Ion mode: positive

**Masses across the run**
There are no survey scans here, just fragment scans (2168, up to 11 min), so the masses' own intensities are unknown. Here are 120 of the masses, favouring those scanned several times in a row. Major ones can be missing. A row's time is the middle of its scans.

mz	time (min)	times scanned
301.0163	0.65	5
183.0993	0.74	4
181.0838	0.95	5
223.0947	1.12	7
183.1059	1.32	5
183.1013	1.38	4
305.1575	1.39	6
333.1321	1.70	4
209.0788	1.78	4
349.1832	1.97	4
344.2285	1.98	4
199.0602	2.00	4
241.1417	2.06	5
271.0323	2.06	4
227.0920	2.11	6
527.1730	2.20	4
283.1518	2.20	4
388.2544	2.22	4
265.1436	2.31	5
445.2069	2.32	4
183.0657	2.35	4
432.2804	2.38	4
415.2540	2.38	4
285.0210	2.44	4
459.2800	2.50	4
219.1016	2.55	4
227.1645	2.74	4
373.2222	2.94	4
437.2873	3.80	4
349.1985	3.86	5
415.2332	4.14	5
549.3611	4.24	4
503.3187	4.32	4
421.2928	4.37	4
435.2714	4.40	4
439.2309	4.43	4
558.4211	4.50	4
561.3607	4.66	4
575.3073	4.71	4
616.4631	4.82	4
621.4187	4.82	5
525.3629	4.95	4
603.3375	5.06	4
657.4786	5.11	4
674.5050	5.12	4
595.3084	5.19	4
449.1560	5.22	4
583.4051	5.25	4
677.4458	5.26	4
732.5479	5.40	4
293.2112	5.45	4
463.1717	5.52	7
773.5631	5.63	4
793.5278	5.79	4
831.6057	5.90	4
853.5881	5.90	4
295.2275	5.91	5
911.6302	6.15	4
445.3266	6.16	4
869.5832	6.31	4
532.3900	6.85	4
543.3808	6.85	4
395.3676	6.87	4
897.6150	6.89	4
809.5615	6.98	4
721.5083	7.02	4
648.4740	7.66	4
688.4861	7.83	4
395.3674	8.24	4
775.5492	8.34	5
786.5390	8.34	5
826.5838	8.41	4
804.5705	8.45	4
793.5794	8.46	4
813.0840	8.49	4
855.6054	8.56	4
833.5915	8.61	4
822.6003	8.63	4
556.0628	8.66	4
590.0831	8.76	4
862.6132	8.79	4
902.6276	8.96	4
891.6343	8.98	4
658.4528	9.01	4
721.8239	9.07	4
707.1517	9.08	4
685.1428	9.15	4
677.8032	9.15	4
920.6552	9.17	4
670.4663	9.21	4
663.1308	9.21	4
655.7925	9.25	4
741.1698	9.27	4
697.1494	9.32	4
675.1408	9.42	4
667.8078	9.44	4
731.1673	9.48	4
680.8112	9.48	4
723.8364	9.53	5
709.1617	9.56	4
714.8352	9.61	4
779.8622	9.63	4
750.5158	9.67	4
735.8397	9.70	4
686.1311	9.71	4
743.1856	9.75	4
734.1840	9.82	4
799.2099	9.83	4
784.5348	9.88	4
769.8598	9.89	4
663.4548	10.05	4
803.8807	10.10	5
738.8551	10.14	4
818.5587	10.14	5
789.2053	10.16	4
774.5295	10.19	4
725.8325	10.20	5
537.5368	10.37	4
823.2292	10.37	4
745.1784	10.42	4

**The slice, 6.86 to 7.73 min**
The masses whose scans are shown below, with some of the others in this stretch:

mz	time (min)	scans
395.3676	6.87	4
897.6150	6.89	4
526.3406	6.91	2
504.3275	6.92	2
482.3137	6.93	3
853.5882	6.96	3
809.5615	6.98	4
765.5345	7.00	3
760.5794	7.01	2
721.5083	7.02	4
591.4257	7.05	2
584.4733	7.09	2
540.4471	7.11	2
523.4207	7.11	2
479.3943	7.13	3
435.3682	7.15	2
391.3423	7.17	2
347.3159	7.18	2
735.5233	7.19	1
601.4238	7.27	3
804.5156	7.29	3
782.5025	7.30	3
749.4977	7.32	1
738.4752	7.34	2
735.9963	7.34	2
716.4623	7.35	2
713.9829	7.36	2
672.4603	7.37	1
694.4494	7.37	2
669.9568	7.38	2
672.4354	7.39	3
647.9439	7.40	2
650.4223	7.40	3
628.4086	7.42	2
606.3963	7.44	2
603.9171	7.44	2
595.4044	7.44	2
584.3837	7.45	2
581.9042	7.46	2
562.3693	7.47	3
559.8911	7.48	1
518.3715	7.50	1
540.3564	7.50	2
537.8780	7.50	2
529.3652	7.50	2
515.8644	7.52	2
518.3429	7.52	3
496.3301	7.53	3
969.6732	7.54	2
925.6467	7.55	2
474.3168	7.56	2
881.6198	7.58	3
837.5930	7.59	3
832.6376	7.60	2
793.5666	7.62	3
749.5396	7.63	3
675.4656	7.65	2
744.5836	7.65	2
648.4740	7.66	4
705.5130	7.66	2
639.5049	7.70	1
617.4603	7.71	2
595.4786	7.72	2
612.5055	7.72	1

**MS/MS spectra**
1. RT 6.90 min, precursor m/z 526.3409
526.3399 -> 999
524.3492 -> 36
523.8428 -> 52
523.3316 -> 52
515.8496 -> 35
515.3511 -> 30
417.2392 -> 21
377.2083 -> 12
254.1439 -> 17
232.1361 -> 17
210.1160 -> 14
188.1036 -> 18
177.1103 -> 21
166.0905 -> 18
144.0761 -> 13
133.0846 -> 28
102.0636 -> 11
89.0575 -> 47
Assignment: Fragments with one fitting formula: 144.0761 C5H10N3O2+. No confident formula. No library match.

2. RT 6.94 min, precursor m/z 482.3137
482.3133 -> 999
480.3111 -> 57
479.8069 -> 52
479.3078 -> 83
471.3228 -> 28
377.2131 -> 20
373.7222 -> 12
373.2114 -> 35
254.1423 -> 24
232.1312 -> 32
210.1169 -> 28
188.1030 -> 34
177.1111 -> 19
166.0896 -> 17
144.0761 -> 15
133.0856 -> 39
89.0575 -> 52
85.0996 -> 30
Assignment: Fragments with one fitting formula: 144.0761 C5H10N3O2+, 133.0856 C6H13O3+. Commonly read as 133.0856 (polyethylene glycol unit), though other structures fit. No confident formula. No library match.

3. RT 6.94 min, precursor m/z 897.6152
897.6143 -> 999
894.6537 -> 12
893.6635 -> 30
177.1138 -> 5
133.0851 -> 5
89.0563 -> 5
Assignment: Tentative composition C44H90NaO16+. Another ion of the same compound would help confirm this.

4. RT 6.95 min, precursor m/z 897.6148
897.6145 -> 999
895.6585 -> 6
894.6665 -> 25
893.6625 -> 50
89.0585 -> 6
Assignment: Tentative composition C44H90NaO16+. Another ion of the same compound would help confirm this.

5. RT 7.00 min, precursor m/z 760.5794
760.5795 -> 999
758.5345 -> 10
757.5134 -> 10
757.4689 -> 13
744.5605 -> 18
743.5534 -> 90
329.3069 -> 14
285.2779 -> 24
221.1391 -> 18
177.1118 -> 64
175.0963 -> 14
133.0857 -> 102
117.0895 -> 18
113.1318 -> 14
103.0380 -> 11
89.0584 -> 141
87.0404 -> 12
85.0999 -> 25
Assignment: The ion is C38H82NO13+. Confidence 0.96. Likely class: Organooxygen compounds.
Peak assignments: 760.5795 C38H82NO13+ (precursor) | 743.5534 C38H79O13+ loss of NH3 | 329.3069 C23H39N+• | 285.2779 C18H37O2+ | 177.1118 C8H17O4+ | 175.0963 C8H15O4+ | 133.0857 C6H13O3+ | 113.1318 C8H17+ | 103.0380 C4H7O3+

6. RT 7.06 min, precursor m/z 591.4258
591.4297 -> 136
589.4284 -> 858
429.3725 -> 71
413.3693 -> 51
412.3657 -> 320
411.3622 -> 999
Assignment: Ion C35H59O7+, likely [M+H]+ of C35H58O7; structure open.

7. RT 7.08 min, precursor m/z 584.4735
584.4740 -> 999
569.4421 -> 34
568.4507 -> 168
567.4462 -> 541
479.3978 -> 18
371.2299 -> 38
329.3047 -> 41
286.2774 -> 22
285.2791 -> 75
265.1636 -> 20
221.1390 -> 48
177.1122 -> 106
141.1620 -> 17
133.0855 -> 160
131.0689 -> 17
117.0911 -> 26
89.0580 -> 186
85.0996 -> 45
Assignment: [M+NH4]+ of C30H62O9; a weak lead is CCCCCCCCCCCCCCOCCOCCOCCOCCOCCOCCOCCOCCO or something close to it. Confidence 0.51. Likely class: Organooxygen compounds.
Peak assignments: 584.4740 C30H66NO9+ (precursor) | 567.4462 C30H63O9+ loss of NH3 | 285.2791 C18H37O2+ | 221.1390 C10H21O5+ | 177.1122 C8H17O4+ | 133.0855 C6H13O3+ | 117.0911 C6H13O2+

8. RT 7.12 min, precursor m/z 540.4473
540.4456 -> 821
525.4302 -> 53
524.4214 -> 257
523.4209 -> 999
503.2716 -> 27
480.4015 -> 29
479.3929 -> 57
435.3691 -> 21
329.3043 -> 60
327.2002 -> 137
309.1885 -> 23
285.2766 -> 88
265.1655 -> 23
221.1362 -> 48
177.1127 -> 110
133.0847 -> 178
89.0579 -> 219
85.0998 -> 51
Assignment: Tentative composition C28H62NO8+. This scan alone may not settle the call. Confidence 0.73.
Candidates for C28H58O8 [M+NH4]+, with the chance of each: CCCCCCCCCCCCCCOCCOCCOCCOCCOCCOCCOCCO, p=24% | something else, p=76%
Peak assignments: 540.4456 C28H62NO8+ (precursor) | 523.4209 C28H59O8+ loss of NH3 | 479.3929 C26H55O7+ loss of C2H7NO | 327.2002 C14H31O8+

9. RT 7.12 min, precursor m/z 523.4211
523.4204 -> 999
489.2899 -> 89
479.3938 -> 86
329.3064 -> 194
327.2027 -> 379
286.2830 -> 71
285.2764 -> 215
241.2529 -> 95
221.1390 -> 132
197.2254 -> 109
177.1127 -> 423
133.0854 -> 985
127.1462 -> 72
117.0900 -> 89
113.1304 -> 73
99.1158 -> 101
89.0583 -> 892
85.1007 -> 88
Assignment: Ion C28H59O8+, likely [M+H]+ of C28H58O8; structure open. This scan alone may not settle the call. Confidence 0.76.
Candidates for C28H58O8 [M+H]+, with the chance of each: CCCCCCCCCCCCCCOCCOCCOCCOCCOCCOCCOCCO, p=35% | CCCCCCCCOCCOCCOCCOCCOCCOCCOCCOCCCCCC, p=4% | something else, p=61%
Peak assignments: 523.4204 C28H59O8+ (precursor) | 479.3938 C26H55O7+ loss of C2H4O | 241.2529 C16H33O+ | 197.2254 C14H29+ | 117.0900 C6H13O2+ | 99.1158 C7H15+ | 85.1007 C6H13+

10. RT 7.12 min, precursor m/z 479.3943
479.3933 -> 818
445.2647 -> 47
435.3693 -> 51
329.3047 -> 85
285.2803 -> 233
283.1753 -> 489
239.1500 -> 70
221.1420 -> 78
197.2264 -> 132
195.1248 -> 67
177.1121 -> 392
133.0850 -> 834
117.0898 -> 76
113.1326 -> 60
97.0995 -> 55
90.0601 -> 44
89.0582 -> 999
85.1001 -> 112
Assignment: Ion C26H55O7+, likely [M+H]+ of C26H54O7; structure open. This scan alone may not settle the call. Confidence 0.75.
Candidates for C26H54O7 [M+H]+, with the chance of each: 3,6,9,12,15,18-Hexaoxadotriacontan-1-ol, CCCCCCCCCCCCCCOCCOCCOCCOCCOCCOCCO, p=18% | CCCCCCCCCCOCCOCCOCCOCCOCCOCCCCCCO, p=3% | something else, p=79%
Peak assignments: 479.3933 C26H55O7+ (precursor) | 435.3693 C24H51O6+ loss of C2H4O | 329.3047 C20H41O3+ | 283.1753 C12H27O7+ | 197.2264 C14H29+ | 117.0898 C6H13O2+ | 113.1326 C8H17+ | 85.1001 C6H13+

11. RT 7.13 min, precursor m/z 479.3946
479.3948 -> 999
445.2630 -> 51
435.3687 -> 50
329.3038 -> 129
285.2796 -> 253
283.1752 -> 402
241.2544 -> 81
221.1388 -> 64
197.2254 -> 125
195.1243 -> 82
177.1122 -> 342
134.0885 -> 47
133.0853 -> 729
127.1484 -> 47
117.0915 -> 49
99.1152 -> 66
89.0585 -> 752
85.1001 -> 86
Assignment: Ion C26H55O7+, likely [M+H]+ of C26H54O7; structure open. Confidence 0.99. Likely class: Organooxygen compounds.
Candidates for C26H54O7 [M+H]+, with the chance of each: 3,6,9,12,15,18-Hexaoxadotriacontan-1-ol, CCCCCCCCCCCCCCOCCOCCOCCOCCOCCOCCO, p=47% | something else, p=53%
Peak assignments: 479.3948 C26H55O7+ (precursor) | 435.3687 C24H51O6+ loss of C2H4O | 329.3038 C20H41O3+ | 285.2796 C18H37O2+ | 283.1752 C12H27O7+ | 197.2254 C14H29+ | 127.1484 C9H19+ | 117.0915 C6H13O2+ | 85.1001 C6H13+

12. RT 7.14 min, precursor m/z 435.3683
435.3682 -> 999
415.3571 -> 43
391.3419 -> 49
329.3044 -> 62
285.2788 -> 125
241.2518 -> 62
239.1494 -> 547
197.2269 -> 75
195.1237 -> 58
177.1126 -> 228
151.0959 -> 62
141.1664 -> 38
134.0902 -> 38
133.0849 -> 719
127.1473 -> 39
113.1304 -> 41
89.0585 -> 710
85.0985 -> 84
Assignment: Ion C24H51O6+, likely [M+H]+ of C24H50O6; structure open. This scan alone may not settle the call. Confidence 0.81.
Candidates for C24H50O6 [M+H]+, with the chance of each: CCCCCCCCCCCCCCOCCOCCOCCOCCOCCO, p=31% | CCCCCCCCOCCOCCOCCOCCOCCOCCCCCC, p=14% | something else, p=55%
Peak assignments: 435.3682 C24H51O6+ (precursor) | 391.3419 C22H47O5+ loss of C2H4O | 329.3044 C20H41O3+ | 285.2788 C18H37O2+ | 241.2518 C16H33O+ | 239.1494 C10H23O6+ | 197.2269 C14H29+ | 151.0959 C6H15O4+ | 127.1473 C9H19+

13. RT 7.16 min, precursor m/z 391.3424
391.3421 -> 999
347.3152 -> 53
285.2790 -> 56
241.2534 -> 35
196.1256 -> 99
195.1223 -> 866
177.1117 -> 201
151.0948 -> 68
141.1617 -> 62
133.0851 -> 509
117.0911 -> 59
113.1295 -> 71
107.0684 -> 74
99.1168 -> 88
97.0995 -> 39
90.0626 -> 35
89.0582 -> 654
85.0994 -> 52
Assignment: Ion C22H47O5+, likely [M+H]+ of C22H46O5; structure open. This scan alone may not settle the call. Confidence 0.77.
Candidates for C22H46O5 [M+H]+, with the chance of each: 2-[2-[2-(2-tetradecoxyethoxy)ethoxy]ethoxy]ethanol, CCCCCCCCCCCCCCOCCOCCOCCOCCO, p=27% | 2-[2-[2-(2-tetradecan-6-yloxyethoxy)ethoxy]ethoxy]ethanol, CCCCCCCCC(CCCCC)OCCOCCOCCOCCO, p=5% | 1-[2-[2-[2-(2-hexoxyethoxy)ethoxy]ethoxy]ethoxy]octane, CCCCCCCCOCCOCCOCCOCCOCCCCCC, p=5% | 1-[2-[2-[2-(2-heptoxyethoxy)ethoxy]ethoxy]ethoxy]heptane, CCCCCCCOCCOCCOCCOCCOCCCCCCC, p=4% | 2-[2-[2-(2-tetradecan-4-yloxyethoxy)ethoxy]ethoxy]ethanol, CCCCCCCCCCC(CCC)OCCOCCOCCOCCO, p=3% | something else, p=56%
Peak assignments: 391.3421 C22H47O5+ (precursor) | 347.3152 C20H43O4+ loss of C2H4O | 285.2790 C18H37O2+ | 195.1223 C8H19O5+ | 117.0911 C6H13O2+ | 99.1168 C7H15+

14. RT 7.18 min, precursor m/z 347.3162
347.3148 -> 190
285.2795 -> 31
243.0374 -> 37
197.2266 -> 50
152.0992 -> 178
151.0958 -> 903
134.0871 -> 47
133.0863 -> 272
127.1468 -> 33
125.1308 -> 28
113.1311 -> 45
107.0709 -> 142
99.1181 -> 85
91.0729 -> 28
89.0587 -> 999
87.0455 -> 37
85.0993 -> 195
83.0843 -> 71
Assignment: Ion C20H43O4+, likely [M+H]+ of C20H42O4; structure open. This scan alone may not settle the call. Confidence 0.85.
Candidates for C20H42O4 [M+H]+, with the chance of each: 2-[2-(2-tetradecoxyethoxy)ethoxy]ethanol, CCCCCCCCCCCCCCOCCOCCOCCO, p=34% | 2-[2-(2-tetradecan-5-yloxyethoxy)ethoxy]ethanol, CCCCCCCCCC(CCCC)OCCOCCOCCO, p=3% | something else, p=63%
Peak assignments: 347.3148 C20H43O4+ (precursor) | 197.2266 C14H29+ | 151.0958 C6H15O4+ | 107.0709 C4H11O3+

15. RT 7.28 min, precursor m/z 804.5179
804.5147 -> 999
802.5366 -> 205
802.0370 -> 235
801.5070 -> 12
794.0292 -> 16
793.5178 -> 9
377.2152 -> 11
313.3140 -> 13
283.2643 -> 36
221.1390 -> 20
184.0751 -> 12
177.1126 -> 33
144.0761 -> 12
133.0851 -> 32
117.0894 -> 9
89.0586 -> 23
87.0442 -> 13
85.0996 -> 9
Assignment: Fragments with one fitting formula: 144.0761 C5H10N3O2+, 87.0442 C4H7O2+. No confident formula. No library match.

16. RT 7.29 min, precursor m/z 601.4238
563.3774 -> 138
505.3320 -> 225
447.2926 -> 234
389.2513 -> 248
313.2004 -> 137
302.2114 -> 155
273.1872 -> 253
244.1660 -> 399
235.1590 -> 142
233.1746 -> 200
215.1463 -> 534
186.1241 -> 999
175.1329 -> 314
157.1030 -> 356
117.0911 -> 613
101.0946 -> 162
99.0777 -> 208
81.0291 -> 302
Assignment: Fragments with one fitting formula: 117.0911 C6H13O2+. No confident formula. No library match.

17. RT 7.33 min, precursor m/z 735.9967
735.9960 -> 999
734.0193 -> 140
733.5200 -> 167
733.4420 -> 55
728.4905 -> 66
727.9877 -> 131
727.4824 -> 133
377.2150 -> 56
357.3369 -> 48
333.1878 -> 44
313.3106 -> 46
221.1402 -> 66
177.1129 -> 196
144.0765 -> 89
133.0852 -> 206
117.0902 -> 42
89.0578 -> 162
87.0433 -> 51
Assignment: Fragments with one fitting formula: 144.0765 C5H10N3O2+, 87.0433 C4H7O2+. No confident formula. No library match.

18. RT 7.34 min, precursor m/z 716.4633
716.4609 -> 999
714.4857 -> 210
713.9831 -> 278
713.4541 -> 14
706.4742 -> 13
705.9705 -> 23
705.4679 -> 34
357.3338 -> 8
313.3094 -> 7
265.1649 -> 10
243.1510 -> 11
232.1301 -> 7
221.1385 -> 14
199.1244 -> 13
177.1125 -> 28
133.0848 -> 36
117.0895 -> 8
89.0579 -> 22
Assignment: Tentative composition C34H70NO12S+. This scan alone may not settle the call.

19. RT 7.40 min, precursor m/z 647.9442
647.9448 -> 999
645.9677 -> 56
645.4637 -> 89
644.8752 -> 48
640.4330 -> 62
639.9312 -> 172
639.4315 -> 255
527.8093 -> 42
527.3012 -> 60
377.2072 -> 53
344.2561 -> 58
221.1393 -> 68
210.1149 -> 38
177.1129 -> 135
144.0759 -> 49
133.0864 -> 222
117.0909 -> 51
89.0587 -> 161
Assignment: Fragments with one fitting formula: 144.0759 C5H10N3O2+, 133.0864 C6H13O3+, 117.0909 C6H13O2+. Commonly read as 133.0864 (polyethylene glycol unit), though other structures fit. No confident formula. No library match.

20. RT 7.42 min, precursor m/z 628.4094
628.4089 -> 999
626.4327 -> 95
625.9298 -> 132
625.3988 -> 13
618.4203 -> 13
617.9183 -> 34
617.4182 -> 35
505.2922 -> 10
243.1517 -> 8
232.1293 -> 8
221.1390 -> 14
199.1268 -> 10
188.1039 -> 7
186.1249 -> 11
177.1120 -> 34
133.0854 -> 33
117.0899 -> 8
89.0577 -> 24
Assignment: Tentative composition C30H62NO10S+. This scan alone may not settle the call.

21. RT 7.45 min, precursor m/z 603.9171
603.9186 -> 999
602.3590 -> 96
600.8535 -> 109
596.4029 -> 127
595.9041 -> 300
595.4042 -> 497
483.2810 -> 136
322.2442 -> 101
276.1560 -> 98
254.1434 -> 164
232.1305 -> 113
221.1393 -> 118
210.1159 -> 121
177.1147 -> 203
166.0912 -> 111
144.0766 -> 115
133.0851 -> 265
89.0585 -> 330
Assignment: Fragments with one fitting formula: 144.0766 C5H10N3O2+. No confident formula. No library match.

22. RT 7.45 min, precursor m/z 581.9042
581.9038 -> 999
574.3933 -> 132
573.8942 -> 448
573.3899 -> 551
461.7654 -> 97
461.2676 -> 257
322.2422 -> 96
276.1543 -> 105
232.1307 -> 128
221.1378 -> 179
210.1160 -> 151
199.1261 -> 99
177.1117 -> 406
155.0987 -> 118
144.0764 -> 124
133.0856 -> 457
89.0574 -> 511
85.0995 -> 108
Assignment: Fragments with one fitting formula: 144.0764 C5H10N3O2+, 133.0856 C6H13O3+. Commonly read as 133.0856 (polyethylene glycol unit), though other structures fit. No confident formula. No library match.

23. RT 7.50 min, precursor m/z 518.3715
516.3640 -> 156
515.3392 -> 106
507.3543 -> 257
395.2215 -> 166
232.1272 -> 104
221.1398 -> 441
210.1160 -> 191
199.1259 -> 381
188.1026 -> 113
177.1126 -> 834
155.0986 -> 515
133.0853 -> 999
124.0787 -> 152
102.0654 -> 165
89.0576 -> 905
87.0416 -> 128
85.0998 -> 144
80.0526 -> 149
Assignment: Fragments with one fitting formula: 102.0654 C3H8N3O+. No confident formula. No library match.

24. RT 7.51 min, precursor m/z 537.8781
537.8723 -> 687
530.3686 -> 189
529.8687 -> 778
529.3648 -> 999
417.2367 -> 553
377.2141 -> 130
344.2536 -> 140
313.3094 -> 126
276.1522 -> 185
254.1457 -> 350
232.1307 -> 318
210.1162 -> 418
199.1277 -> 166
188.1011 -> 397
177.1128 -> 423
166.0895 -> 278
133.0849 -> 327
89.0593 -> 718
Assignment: Fragments with one fitting formula: 89.0593 C4H9O2+. Commonly read as 89.0593 (polyethylene glycol unit), though other structures fit. No confident formula. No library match.

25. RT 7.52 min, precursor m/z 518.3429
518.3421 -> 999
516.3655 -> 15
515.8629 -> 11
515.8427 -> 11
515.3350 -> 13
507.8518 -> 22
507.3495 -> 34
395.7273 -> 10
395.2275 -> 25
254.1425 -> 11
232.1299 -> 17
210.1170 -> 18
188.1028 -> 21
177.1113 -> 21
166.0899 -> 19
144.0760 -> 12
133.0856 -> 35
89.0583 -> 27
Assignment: Fragments with one fitting formula: 144.0760 C5H10N3O2+, 133.0856 C6H13O3+. Commonly read as 133.0856 (polyethylene glycol unit), though other structures fit. No confident formula. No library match.

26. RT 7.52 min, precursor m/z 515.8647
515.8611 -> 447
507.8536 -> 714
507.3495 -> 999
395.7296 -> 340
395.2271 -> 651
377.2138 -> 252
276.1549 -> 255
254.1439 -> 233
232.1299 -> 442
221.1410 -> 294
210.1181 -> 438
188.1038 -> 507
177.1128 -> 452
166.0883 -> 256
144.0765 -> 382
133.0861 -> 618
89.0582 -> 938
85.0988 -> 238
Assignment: Fragments with one fitting formula: 144.0765 C5H10N3O2+, 133.0861 C6H13O3+. Commonly read as 133.0861 (polyethylene glycol unit), though other structures fit. No confident formula. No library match.

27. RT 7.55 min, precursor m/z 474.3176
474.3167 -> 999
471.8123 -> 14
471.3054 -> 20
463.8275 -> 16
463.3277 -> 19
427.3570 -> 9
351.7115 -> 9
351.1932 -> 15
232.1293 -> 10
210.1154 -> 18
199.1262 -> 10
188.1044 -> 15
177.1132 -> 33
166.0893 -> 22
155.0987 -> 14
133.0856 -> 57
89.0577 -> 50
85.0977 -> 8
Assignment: Fragments with one fitting formula: 133.0856 C6H13O3+. Commonly read as 133.0856 (polyethylene glycol unit), though other structures fit. No confident formula. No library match.

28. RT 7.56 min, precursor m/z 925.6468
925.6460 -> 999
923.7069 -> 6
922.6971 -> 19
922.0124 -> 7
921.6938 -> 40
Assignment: Tentative composition C46H94NaO16+. Another ion of the same compound would help confirm this.

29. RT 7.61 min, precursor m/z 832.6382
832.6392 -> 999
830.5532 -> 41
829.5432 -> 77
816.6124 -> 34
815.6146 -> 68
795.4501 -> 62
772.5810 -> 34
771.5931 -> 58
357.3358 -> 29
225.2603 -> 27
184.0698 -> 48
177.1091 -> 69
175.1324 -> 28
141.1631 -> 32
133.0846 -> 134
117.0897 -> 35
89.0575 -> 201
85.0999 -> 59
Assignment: Fragments with one fitting formula: 141.1631 C10H21+. No confident formula. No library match.

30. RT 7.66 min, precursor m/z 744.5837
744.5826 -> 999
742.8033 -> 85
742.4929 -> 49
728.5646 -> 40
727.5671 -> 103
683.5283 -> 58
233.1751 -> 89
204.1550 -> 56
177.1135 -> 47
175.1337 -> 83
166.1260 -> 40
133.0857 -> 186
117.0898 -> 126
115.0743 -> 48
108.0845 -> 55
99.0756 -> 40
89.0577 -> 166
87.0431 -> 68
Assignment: Tentative composition C38H82NO12+.

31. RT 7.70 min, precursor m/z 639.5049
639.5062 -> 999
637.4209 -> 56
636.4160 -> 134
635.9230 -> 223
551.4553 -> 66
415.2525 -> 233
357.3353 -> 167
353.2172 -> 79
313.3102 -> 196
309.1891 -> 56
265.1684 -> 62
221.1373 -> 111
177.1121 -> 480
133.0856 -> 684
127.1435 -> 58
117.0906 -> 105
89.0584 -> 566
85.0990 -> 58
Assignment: Ion C34H71O10+, likely [M+H]+ of C34H70O10; structure open. Confidence 0.93. Likely class: Organooxygen compounds.
Candidates for C34H70O10 [M+H]+, with the chance of each: CCCCCCCCCCCCCCCCOCCOCCOCCOCCOCCOCCOCCOCCOCCO, p=45% | something else, p=55%
Peak assignments: 639.5062 C34H71O10+ (precursor) | 415.2525 C18H39O10+ | 357.3353 C22H45O3+ | 353.2172 C16H33O8+ | 313.3102 C20H41O2+ | 309.1891 C14H29O7+ | 117.0906 C6H13O2+

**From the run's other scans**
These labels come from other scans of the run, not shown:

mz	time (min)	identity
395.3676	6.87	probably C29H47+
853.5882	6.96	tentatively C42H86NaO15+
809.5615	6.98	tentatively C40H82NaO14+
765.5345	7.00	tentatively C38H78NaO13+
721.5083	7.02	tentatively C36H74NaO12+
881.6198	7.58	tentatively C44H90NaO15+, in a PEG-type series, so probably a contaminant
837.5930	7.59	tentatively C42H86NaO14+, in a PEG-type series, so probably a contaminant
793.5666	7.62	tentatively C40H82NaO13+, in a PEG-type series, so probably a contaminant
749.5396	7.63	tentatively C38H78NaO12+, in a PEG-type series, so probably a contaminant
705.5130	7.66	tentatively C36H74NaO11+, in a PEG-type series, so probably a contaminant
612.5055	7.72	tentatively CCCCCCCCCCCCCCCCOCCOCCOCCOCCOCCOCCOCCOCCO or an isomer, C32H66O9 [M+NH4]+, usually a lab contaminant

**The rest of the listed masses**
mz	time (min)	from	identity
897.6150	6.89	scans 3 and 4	tentatively C44H90NaO16+
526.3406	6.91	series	likely an ethoxylated polymer, one of a series with steps of C2H4O
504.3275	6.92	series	likely an ethoxylated polymer, one of a series with steps of C2H4O
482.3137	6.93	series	likely an ethoxylated polymer, one of a series with steps of C2H4O
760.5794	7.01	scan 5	C38H82NO13+, in a PEG-type series, so probably a contaminant
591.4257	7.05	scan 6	probably C35H58O7 [M+H]+
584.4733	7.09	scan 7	tentatively CCCCCCCCCCCCCCOCCOCCOCCOCCOCCOCCOCCOCCO or an isomer, C30H62O9 [M+NH4]+, usually a lab contaminant
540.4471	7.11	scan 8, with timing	probably [M+NH4]+ of the molecule that gives 523.4207 (C28H58O8), in a PEG-type series, so probably a contaminant
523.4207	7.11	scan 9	probably C28H58O8 [M+H]+, in a PEG-type series, so probably a contaminant
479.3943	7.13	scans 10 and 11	probably C26H54O7 [M+H]+, in a PEG-type series, so probably a contaminant
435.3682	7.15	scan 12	probably C24H50O6 [M+H]+, in a PEG-type series, so probably a contaminant
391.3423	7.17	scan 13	probably C22H46O5 [M+H]+, in a PEG-type series, so probably a contaminant
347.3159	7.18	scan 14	probably C20H42O4 [M+H]+, in a PEG-type series, so probably a contaminant
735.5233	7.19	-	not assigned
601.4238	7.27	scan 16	not assigned
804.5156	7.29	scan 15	not assigned
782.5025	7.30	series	likely an ethoxylated polymer, one of a series with steps of C2H4O
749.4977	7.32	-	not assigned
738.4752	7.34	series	likely an ethoxylated polymer, one of a series with steps of C2H4O
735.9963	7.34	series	likely an ethoxylated polymer, one of a series with steps of C2H4O
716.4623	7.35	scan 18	tentatively C34H70NO12S+, in a PEG-type series, so probably a contaminant
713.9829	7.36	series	likely an ethoxylated polymer, one of a series with steps of C2H4O
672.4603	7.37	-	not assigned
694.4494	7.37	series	likely an ethoxylated polymer, one of a series with steps of C2H4O
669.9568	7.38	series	likely an ethoxylated polymer, one of a series with steps of C2H4O
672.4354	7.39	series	likely an ethoxylated polymer, one of a series with steps of C2H4O
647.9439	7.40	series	likely an ethoxylated polymer, one of a series with steps of C2H4O
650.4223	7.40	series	likely an ethoxylated polymer, one of a series with steps of C2H4O
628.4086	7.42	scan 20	tentatively C30H62NO10S+, in a PEG-type series, so probably a contaminant
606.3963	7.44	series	likely an ethoxylated polymer, one of a series with steps of C2H4O
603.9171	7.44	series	likely an ethoxylated polymer, one of a series with steps of C2H4O
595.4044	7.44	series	likely an ethoxylated polymer, one of a series with steps of C2H4O
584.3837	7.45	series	likely an ethoxylated polymer, one of a series with steps of C2H4O
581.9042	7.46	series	likely an ethoxylated polymer, one of a series with steps of C2H4O
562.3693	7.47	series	likely an ethoxylated polymer, one of a series with steps of C2H4O
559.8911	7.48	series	likely an ethoxylated polymer, one of a series with steps of C2H4O
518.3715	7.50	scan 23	not assigned
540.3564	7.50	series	likely an ethoxylated polymer, one of a series with steps of C2H4O
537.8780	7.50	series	likely an ethoxylated polymer, one of a series with steps of C2H4O
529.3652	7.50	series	likely an ethoxylated polymer, one of a series with steps of C2H4O
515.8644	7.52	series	likely an ethoxylated polymer, one of a series with steps of C2H4O
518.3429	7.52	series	likely an ethoxylated polymer, one of a series with steps of C2H4O
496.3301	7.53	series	likely an ethoxylated polymer, one of a series with steps of C2H4O
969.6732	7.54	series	likely an ethoxylated polymer, one of a series with steps of C2H4O
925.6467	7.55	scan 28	tentatively C46H94NaO16+, in a PEG-type series, so probably a contaminant
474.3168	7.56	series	likely an ethoxylated polymer, one of a series with steps of C2H4O
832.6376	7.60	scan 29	not assigned
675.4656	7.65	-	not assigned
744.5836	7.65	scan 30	tentatively C38H82NO12+
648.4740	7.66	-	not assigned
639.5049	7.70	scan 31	probably C34H70O10 [M+H]+, in a PEG-type series, so probably a contaminant
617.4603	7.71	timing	probably [M+Na]+ of the molecule that gives 612.5055 (tentatively CCCCCCCCCCCCCCCCOCCOCCOCCOCCOCCOCCOCCOCCO or an isomer), usually a lab contaminant
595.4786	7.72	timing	probably [M+H]+ of the molecule that gives 612.5055 (tentatively CCCCCCCCCCCCCCCCOCCOCCOCCOCCOCCOCCOCCOCCO or an isomer), usually a lab contaminant

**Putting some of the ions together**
- At 7.11 min, 2 masses probably come from one molecule, C28H58O8, in a PEG-type series, so probably a contaminant: 523.4207 [M+H]+ and 540.4471 [M+NH4]+.
- At 7.72 min, 3 masses probably come from one molecule, tentatively CCCCCCCCCCCCCCCCOCCOCCOCCOCCOCCOCCOCCOCCO or an isomer (C32H66O9), usually a lab contaminant: 612.5055 [M+NH4]+, 595.4786 [M+H]+ and 617.4603 [M+Na]+.